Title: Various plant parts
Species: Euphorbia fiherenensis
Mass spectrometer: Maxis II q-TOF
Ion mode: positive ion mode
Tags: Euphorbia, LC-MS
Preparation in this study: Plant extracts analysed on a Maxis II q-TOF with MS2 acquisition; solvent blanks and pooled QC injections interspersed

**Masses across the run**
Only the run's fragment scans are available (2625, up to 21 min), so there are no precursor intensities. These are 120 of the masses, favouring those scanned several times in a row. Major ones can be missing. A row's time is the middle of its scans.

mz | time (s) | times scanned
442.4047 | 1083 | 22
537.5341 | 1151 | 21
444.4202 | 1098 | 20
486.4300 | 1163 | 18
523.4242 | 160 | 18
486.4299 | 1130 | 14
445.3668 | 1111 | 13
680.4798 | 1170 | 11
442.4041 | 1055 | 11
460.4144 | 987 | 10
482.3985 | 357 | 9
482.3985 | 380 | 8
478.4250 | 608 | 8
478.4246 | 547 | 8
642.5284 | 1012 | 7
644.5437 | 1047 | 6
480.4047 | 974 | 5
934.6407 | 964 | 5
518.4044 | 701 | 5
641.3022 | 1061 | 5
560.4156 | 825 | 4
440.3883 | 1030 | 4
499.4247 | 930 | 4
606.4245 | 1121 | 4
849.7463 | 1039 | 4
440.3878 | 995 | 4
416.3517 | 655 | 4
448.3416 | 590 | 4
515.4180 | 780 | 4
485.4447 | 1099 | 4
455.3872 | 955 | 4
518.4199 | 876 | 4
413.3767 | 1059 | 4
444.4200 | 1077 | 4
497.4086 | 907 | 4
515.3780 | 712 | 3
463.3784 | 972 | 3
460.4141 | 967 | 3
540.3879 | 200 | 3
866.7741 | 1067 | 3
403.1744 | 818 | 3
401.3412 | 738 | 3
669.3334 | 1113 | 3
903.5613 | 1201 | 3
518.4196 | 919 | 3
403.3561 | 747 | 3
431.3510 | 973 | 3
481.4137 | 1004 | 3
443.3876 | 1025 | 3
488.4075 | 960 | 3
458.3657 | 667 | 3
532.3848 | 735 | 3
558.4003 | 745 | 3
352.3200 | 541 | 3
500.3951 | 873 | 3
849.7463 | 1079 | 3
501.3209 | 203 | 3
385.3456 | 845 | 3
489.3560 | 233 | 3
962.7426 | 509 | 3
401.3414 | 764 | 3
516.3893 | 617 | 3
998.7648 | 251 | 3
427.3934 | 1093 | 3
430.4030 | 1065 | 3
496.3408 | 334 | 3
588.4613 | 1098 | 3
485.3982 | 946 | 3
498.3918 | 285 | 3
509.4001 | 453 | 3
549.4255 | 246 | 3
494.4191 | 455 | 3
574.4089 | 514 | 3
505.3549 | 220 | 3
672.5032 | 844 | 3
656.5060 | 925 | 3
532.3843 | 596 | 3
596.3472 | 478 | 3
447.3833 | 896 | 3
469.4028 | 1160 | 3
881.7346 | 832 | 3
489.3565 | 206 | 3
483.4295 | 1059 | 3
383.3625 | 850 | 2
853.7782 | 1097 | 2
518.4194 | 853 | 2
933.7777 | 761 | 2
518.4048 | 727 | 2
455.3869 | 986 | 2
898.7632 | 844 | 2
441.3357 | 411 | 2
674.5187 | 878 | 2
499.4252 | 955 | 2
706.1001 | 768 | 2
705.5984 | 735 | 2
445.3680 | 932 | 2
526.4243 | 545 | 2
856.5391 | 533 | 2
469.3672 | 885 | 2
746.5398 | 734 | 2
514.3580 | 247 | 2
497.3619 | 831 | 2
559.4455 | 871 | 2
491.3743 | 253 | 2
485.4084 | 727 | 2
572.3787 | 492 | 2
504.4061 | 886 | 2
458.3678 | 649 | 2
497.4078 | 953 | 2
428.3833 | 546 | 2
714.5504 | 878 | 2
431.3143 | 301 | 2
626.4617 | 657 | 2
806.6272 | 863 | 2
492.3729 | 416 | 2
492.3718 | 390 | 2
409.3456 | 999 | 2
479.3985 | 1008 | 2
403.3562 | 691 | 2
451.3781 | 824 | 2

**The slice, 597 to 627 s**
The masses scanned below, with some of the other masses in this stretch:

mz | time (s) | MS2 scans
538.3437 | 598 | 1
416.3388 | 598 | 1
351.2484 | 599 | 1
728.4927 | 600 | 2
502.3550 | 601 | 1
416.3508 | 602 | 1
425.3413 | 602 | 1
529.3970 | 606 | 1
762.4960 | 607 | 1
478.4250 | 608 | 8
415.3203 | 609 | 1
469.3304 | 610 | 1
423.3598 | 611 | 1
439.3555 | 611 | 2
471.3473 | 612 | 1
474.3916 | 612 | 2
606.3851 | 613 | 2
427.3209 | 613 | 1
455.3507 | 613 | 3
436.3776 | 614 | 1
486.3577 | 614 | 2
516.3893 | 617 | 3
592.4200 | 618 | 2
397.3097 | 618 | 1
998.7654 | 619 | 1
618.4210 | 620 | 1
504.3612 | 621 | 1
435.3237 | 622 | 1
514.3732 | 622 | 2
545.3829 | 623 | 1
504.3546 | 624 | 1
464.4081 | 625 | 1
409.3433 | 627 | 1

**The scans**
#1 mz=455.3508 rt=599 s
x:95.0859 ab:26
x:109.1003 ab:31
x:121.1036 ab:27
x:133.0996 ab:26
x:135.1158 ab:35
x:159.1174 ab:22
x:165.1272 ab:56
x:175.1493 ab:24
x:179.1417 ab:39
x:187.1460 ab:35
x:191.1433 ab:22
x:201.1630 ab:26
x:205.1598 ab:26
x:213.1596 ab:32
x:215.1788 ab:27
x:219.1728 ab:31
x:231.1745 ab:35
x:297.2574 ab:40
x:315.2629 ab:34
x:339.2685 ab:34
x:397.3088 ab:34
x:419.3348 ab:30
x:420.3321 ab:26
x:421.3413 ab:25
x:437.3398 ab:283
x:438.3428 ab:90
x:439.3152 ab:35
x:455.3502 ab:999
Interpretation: C30H47O3+; most likely C30H46O3 as [M+H]+. No structure assigned. (p = 0.77).
Peak assignments:
  455.3502 = C30H47O3+ (precursor)
  439.3152 = C29H43O3+ loss of CH4
  437.3398 = C30H45O2+ loss of H2O
  419.3348 = C30H43O+ loss of 2 H2O
  397.3088 = C27H41O2+ loss of C3H6O
  339.2685 = C24H35O+
  297.2574 = C22H33+
  231.1745 = C16H23O+
  219.1728 = C15H23O+
  215.1788 = C16H23+
  205.1598 = C14H21O+
  201.1630 = C15H21+
  191.1433 = C13H19O+
  187.1460 = C14H19+
  179.1417 = C12H19O+
  175.1493 = C13H19+
  165.1272 = C11H17O+
  159.1174 = C12H15+
  133.0996 = C10H13+
  109.1003 = C8H13+
  95.0859 = C7H11+

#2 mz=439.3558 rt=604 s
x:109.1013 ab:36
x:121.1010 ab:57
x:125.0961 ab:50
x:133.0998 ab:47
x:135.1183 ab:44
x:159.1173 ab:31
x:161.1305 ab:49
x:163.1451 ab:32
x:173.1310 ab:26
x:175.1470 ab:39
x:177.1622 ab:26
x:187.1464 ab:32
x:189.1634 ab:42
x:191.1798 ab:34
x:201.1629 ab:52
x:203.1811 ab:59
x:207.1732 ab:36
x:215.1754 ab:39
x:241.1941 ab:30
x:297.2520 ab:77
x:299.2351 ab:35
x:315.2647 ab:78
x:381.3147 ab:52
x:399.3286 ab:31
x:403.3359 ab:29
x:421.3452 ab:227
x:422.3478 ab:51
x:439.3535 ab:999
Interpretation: Tentative composition C30H47O2+. (p = 0.81).
Peak assignments:
  439.3535 = C30H47O2+ (precursor)
  421.3452 = C30H45O+ loss of H2O
  403.3359 = C30H43+ loss of 2 H2O
  399.3286 = C27H43O2+ loss of C3H4
  381.3147 = C27H41O+ loss of C3H6O
  315.2647 = C22H35O+
  299.2351 = C21H31O+
  241.1941 = C18H25+
  207.1732 = C14H23O+
  201.1629 = C15H21+
  187.1464 = C14H19+
  175.1470 = C13H19+
  173.1310 = C13H17+
  159.1173 = C12H15+
  133.0998 = C10H13+
  125.0961 = C8H13O+
  109.1013 = C8H13+

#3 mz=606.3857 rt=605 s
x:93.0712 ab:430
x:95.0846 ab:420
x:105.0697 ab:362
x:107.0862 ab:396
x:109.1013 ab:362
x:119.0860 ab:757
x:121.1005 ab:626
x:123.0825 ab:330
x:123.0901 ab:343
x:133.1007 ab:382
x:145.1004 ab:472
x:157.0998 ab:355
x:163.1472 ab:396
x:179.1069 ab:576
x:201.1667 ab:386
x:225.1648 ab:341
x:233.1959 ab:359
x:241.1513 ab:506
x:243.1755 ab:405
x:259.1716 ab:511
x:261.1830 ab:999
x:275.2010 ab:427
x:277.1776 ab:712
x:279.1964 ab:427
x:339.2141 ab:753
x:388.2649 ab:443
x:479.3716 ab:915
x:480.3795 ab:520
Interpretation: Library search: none. No formula scored well. By mass alone: 107.0862 C8H11+, 93.0712 C7H9+.

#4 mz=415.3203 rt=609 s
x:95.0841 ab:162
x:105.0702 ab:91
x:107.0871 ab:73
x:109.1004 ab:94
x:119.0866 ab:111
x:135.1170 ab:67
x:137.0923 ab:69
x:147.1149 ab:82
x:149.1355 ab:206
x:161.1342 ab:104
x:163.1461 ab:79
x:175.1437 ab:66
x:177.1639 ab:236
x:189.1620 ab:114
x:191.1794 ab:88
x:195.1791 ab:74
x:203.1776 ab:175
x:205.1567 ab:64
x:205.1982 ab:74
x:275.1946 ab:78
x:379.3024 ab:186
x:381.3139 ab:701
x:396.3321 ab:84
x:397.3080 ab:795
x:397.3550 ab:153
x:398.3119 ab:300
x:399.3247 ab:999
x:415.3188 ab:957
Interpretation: The ion is C27H43O3+.

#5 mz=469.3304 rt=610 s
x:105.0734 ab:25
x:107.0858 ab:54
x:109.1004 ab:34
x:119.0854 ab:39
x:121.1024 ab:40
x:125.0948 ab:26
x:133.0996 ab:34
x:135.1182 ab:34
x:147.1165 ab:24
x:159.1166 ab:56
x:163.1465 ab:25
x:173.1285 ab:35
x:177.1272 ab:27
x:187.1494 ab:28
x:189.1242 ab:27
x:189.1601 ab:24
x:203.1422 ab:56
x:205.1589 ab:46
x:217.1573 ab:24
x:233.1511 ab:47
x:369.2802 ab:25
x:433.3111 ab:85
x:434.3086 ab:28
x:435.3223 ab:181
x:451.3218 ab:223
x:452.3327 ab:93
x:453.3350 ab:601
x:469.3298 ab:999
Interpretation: The ion is C30H45O4+.

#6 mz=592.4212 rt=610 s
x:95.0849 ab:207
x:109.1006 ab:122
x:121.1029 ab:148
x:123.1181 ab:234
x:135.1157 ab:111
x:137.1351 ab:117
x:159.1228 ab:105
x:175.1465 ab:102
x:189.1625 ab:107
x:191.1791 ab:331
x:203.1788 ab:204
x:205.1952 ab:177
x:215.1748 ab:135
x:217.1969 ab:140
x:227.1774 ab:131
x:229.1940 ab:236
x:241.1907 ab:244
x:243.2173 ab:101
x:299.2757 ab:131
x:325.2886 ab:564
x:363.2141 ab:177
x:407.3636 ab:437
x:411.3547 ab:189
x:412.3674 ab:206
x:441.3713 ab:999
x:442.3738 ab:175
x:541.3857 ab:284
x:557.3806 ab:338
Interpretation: C34H58NO7+; most likely C34H54O7 as [M+NH4]+. No structure assigned. (p = 0.75).
Peak assignments:
  557.3806 = C34H53O6+ loss of H2O + NH3
  441.3713 = C30H49O2+
  407.3636 = C30H47+
  363.2141 = C21H31O5+
  325.2886 = C24H37+
  299.2757 = C22H35+
  229.1940 = C17H25+
  227.1774 = C17H23+
  217.1969 = C16H25+
  205.1952 = C15H25+
  175.1465 = C13H19+
  109.1006 = C8H13+
  95.0849 = C7H11+

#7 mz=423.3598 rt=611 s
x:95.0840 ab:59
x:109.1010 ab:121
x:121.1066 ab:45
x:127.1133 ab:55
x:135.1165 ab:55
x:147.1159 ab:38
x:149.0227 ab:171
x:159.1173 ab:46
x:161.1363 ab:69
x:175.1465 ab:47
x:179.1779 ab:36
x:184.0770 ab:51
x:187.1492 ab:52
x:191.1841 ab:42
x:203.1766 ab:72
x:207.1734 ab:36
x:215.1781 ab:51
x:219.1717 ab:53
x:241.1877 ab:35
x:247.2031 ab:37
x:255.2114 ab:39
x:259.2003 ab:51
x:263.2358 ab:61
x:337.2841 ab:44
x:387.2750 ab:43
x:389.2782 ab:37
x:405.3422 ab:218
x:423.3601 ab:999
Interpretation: Tentative composition C30H47O+. Another ion of the same compound would help confirm this.

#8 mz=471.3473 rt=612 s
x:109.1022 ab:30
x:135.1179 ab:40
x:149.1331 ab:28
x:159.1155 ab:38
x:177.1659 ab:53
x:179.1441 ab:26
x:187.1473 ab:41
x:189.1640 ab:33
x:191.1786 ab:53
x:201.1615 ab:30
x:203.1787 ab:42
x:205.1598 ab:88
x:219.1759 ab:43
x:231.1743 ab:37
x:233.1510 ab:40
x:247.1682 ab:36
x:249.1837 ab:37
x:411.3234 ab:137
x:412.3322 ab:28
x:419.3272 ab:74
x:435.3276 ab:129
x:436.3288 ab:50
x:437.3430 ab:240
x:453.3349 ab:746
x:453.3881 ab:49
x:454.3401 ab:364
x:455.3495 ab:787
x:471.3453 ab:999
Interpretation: The ion is C30H47O4+. (p = 0.96).
Peak assignments:
  471.3453 = C30H47O4+ (precursor)
  453.3349 = C30H45O3+ loss of H2O
  435.3276 = C30H43O2+ loss of 2 H2O
  411.3234 = C28H43O2+ loss of C2H4O2
  249.1837 = C16H25O2+
  247.1682 = C16H23O2+
  233.1510 = C15H21O2+
  231.1743 = C16H23O+
  219.1759 = C15H23O+
  205.1598 = C14H21O+
  187.1473 = C14H19+
  159.1155 = C12H15+

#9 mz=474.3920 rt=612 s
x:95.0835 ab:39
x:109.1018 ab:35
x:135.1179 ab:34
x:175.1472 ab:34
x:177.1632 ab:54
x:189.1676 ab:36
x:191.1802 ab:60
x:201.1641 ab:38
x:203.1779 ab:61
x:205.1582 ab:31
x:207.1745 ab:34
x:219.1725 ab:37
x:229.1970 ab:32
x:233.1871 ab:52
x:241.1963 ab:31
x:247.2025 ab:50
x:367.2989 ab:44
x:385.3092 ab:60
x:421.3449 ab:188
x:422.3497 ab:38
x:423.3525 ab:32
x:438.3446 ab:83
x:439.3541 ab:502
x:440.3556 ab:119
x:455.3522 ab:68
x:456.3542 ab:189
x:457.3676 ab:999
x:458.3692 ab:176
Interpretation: C30H52NO3+; most likely C30H48O3 as [M+NH4]+. No structure assigned. (p = 0.95).
Peak assignments:
  457.3676 = C30H49O3+ loss of NH3
  439.3541 = C30H47O2+ loss of H2O + NH3
  421.3449 = C30H45O+ loss of 2 H2O + NH3
  385.3092 = C26H41O2+ loss of C4H11NO
  247.2025 = C17H27O+
  233.1871 = C16H25O+

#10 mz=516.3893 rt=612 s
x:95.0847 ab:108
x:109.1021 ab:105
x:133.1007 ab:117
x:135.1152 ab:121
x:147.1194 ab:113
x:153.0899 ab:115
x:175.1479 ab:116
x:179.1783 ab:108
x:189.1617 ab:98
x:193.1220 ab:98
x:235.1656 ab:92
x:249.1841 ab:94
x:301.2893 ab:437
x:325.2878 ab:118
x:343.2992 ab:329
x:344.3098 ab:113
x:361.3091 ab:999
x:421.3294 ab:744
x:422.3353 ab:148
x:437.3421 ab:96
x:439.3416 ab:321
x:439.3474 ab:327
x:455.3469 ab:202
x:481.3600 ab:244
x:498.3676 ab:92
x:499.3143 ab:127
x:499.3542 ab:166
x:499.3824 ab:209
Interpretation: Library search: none. No formula scored well. By mass alone: 109.1021 C8H13+.

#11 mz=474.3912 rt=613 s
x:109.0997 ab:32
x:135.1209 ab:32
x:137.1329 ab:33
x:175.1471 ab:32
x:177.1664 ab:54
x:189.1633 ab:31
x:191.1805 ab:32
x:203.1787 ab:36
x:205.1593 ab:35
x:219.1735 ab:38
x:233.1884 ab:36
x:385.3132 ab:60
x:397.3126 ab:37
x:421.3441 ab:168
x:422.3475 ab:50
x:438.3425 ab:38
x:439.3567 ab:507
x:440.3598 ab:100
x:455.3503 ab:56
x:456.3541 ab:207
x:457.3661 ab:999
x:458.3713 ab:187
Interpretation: C30H52NO3+; most likely C30H48O3 as [M+NH4]+. No structure assigned. (p = 0.96).
Peak assignments:
  457.3661 = C30H49O3+ loss of NH3
  439.3567 = C30H47O2+ loss of H2O + NH3
  421.3441 = C30H45O+ loss of 2 H2O + NH3
  385.3132 = C26H41O2+ loss of C4H11NO

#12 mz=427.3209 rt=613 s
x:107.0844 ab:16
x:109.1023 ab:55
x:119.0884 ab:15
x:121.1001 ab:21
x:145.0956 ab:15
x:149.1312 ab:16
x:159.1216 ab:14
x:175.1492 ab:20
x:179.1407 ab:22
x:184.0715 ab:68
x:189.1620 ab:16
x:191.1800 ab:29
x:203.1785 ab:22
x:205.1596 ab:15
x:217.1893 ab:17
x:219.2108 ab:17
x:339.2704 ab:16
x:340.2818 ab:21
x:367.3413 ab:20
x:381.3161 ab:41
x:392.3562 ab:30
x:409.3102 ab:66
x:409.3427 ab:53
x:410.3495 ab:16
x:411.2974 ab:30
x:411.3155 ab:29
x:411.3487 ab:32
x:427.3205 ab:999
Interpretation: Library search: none. No formula scored well. Mass differences fit H2O to 409.3102, CH2O2 to 381.3161. By mass alone: 109.1023 C8H13+.

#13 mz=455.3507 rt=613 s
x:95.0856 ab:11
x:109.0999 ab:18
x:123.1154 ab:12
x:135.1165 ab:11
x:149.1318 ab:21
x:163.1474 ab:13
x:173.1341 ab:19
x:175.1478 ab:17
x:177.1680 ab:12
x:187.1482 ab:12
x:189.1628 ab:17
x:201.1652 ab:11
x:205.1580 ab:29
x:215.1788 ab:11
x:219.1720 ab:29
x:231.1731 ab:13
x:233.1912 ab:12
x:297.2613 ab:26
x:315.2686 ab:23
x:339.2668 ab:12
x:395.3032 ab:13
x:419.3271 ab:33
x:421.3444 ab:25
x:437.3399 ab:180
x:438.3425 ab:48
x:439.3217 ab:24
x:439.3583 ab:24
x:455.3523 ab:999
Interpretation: C30H47O3+; most likely C30H46O3 as [M+H]+. No structure assigned. (p = 0.79).
Peak assignments:
  455.3523 = C30H47O3+ (precursor)
  439.3217 = C29H43O3+ loss of CH4
  437.3399 = C30H45O2+ loss of H2O
  419.3271 = C30H43O+ loss of 2 H2O
  339.2668 = C24H35O+
  315.2686 = C22H35O+
  233.1912 = C16H25O+
  231.1731 = C16H23O+
  219.1720 = C15H23O+
  215.1788 = C16H23+
  205.1580 = C14H21O+
  201.1652 = C15H21+
  187.1482 = C14H19+
  175.1478 = C13H19+
  173.1341 = C13H17+
  109.0999 = C8H13+
  95.0856 = C7H11+

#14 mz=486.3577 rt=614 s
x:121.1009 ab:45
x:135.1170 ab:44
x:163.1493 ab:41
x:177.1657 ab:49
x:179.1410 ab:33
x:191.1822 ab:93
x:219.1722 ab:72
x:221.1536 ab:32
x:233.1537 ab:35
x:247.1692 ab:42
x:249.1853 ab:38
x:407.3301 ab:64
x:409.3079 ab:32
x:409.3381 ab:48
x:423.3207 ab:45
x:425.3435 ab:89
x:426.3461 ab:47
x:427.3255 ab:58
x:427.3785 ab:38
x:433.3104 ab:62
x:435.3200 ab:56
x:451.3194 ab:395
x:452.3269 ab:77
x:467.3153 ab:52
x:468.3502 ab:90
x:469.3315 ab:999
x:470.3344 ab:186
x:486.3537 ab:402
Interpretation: C30H48NO4+; most likely C30H44O4 as [M+NH4]+. No structure assigned. (p = 0.91).
Peak assignments:
  486.3537 = C30H48NO4+ (precursor)
  469.3315 = C30H45O4+ loss of NH3
  468.3502 = C30H46NO3+ loss of H2O
  451.3194 = C30H43O3+ loss of H2O + NH3
  433.3104 = C30H41O2+ loss of 2 H2O + NH3
  425.3435 = C29H45O2+ loss of CH3NO2
  423.3207 = C29H43O2+ loss of CH5NO2
  407.3301 = C29H43O+ loss of CH5NO3
  247.1692 = C16H23O2+
  219.1722 = C15H23O+

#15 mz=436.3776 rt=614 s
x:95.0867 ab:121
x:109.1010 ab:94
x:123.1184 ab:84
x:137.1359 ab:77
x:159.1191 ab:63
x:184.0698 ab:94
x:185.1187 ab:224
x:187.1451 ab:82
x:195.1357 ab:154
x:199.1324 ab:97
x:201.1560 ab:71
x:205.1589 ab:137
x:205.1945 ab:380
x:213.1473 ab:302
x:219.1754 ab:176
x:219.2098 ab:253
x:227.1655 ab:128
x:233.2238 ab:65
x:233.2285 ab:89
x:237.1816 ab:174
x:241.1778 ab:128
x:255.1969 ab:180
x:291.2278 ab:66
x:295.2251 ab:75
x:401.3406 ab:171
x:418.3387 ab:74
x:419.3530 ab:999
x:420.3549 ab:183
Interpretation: Tentative composition C27H50NO3+. (p = 0.66).
Peak assignments:
  419.3530 = C27H47O3+ loss of NH3
  401.3406 = C27H45O2+ loss of H2O + NH3
  295.2251 = C18H31O3+
  255.1969 = C15H27O3+
  241.1778 = C14H25O3+
  233.2285 = C17H29+
  233.2238 = C17H29+
  227.1655 = C13H23O3+
  219.2098 = C16H27+
  219.1754 = C15H23O+
  213.1473 = C12H21O3+
  205.1945 = C15H25+
  205.1589 = C14H21O+
  199.1324 = C11H19O3+
  195.1357 = C12H19O2+
  185.1187 = C10H17O3+
  109.1010 = C8H13+
  95.0867 = C7H11+

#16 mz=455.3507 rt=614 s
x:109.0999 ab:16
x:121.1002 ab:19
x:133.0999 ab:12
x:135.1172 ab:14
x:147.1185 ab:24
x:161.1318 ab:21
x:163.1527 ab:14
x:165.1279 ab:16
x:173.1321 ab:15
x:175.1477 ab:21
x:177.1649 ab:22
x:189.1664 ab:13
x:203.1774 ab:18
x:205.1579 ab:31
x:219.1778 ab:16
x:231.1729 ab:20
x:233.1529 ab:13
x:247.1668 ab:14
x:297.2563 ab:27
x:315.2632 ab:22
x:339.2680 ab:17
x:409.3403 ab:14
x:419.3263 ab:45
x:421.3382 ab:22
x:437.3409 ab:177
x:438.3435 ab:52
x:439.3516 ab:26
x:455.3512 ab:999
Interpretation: C30H47O3+; most likely C30H46O3 as [M+H]+. No structure assigned. (p = 0.78).
Peak assignments:
  455.3512 = C30H47O3+ (precursor)
  437.3409 = C30H45O2+ loss of H2O
  419.3263 = C30H43O+ loss of 2 H2O
  339.2680 = C24H35O+
  297.2563 = C22H33+
  247.1668 = C16H23O2+
  233.1529 = C15H21O2+
  231.1729 = C16H23O+
  205.1579 = C14H21O+
  175.1477 = C13H19+
  173.1321 = C13H17+
  165.1279 = C11H17O+
  133.0999 = C10H13+
  109.0999 = C8H13+

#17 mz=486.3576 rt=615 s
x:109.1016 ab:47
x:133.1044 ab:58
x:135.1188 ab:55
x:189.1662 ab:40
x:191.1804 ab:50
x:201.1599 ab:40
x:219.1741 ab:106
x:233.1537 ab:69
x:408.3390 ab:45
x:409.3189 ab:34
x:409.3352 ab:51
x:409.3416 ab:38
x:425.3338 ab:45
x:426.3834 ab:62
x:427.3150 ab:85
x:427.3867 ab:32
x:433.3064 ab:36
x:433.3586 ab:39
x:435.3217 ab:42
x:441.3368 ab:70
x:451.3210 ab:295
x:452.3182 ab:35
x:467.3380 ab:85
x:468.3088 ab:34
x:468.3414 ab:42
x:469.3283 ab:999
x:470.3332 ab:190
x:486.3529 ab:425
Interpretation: C30H48NO4+; most likely C30H44O4 as [M+NH4]+. No structure assigned. (p = 0.87).
Peak assignments:
  486.3529 = C30H48NO4+ (precursor)
  469.3283 = C30H45O4+ loss of NH3
  451.3210 = C30H43O3+ loss of H2O + NH3
  441.3368 = C29H45O3+ loss of CH3NO
  427.3150 = C28H43O3+ loss of C2H5NO
  233.1537 = C15H21O2+
  219.1741 = C15H23O+
  109.1016 = C8H13+

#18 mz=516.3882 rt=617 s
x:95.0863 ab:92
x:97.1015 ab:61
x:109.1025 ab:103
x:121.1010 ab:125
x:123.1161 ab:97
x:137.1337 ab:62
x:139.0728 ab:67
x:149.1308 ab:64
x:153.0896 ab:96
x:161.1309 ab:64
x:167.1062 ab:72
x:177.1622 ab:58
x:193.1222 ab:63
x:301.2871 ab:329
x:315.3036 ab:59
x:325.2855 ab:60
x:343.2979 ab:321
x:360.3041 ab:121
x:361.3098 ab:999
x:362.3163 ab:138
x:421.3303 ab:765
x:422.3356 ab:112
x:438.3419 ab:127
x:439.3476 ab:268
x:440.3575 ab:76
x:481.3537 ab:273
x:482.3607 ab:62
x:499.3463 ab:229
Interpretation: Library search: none. No formula scored well. Mass differences fit H2O + NH3 to 481.3537, C6H6 to 438.3419. By mass alone: 137.1337 C10H17+, 109.1025 C8H13+, 97.1015 C7H13+, 95.0863 C7H11+.

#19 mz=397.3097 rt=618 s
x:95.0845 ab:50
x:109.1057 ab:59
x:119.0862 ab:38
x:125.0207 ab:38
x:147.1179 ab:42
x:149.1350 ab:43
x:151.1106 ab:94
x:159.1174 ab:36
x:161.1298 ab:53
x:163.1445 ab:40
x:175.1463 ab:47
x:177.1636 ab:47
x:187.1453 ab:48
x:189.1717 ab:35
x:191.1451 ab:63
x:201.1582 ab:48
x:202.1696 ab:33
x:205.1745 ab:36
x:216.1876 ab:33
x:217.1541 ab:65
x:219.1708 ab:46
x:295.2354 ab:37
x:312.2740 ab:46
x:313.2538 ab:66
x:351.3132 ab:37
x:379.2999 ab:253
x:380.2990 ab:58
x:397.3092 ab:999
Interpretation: Tentative composition C27H41O2+.

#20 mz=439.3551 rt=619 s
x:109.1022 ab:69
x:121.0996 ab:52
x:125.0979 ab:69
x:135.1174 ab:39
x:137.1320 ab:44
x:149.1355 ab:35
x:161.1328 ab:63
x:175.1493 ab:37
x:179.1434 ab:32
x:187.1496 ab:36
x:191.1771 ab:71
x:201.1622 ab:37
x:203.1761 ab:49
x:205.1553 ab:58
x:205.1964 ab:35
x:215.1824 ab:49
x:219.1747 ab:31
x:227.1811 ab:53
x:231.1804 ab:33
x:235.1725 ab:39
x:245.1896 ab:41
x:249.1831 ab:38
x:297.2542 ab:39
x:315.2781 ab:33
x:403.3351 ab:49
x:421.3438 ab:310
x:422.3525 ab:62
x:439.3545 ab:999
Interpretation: Tentative composition C30H47O2+. (p = 0.84).
Peak assignments:
  439.3545 = C30H47O2+ (precursor)
  421.3438 = C30H45O+ loss of H2O
  403.3351 = C30H43+ loss of 2 H2O
  297.2542 = C22H33+
  249.1831 = C16H25O2+
  245.1896 = C17H25O+
  227.1811 = C17H23+
  219.1747 = C15H23O+
  205.1964 = C15H25+
  201.1622 = C15H21+
  187.1496 = C14H19+
  179.1434 = C12H19O+
  175.1493 = C13H19+
  137.1320 = C10H17+
  109.1022 = C8H13+

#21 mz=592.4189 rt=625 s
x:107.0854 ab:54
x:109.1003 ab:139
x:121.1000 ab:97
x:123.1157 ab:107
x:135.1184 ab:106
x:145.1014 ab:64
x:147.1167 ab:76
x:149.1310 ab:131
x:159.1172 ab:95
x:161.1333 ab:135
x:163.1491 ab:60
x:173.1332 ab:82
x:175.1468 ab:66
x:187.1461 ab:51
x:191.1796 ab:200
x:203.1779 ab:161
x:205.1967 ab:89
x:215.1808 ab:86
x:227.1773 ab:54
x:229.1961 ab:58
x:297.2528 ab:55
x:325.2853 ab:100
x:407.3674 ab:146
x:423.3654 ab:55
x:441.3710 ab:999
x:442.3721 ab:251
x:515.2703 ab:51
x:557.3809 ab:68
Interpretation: C34H58NO7+; most likely C34H54O7 as [M+NH4]+. No structure assigned. (p = 0.76).
Peak assignments:
  557.3809 = C34H53O6+ loss of H2O + NH3
  441.3710 = C30H49O2+
  423.3654 = C30H47O+
  407.3674 = C30H47+
  325.2853 = C24H37+
  229.1961 = C17H25+
  227.1773 = C17H23+
  215.1808 = C16H23+
  205.1967 = C15H25+
  187.1461 = C14H19+
  175.1468 = C13H19+
  173.1332 = C13H17+
  159.1172 = C12H15+
  147.1167 = C11H15+
  145.1014 = C11H13+
  109.1003 = C8H13+
  107.0854 = C8H11+

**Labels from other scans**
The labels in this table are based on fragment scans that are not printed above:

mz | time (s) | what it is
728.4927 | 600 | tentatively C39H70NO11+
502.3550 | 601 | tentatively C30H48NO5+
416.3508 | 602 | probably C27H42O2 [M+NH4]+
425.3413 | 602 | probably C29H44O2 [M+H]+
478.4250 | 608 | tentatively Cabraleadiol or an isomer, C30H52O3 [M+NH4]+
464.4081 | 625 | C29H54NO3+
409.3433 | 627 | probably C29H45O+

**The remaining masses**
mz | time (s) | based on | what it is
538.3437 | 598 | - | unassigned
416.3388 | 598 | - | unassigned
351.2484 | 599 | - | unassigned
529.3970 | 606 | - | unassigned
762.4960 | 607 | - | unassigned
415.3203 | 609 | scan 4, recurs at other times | probably C27H43O3+ (perhaps background, or a peak's tail)
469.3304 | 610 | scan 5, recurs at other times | probably C30H45O4+ (perhaps background, or a peak's tail)
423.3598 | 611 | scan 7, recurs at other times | tentatively C30H47O+ (perhaps background, or a peak's tail)
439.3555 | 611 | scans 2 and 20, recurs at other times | tentatively C30H47O2+ (perhaps background, or a peak's tail)
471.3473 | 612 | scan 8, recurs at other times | C30H47O4+ (perhaps background, or a peak's tail)
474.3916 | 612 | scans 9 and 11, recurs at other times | probably C30H48O3 [M+NH4]+ (perhaps background, or a peak's tail)
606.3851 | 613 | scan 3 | unassigned
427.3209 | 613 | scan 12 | unassigned
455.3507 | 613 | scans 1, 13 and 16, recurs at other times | probably C30H46O3 [M+H]+ (perhaps background, or a peak's tail)
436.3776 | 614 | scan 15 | tentatively C27H50NO3+
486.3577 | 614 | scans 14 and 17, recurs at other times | probably C30H44O4 [M+NH4]+ (perhaps background, or a peak's tail)
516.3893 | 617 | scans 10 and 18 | unassigned
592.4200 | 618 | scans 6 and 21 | probably C34H54O7 [M+NH4]+
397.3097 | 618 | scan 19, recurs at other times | tentatively C27H41O2+ (perhaps background, or a peak's tail)
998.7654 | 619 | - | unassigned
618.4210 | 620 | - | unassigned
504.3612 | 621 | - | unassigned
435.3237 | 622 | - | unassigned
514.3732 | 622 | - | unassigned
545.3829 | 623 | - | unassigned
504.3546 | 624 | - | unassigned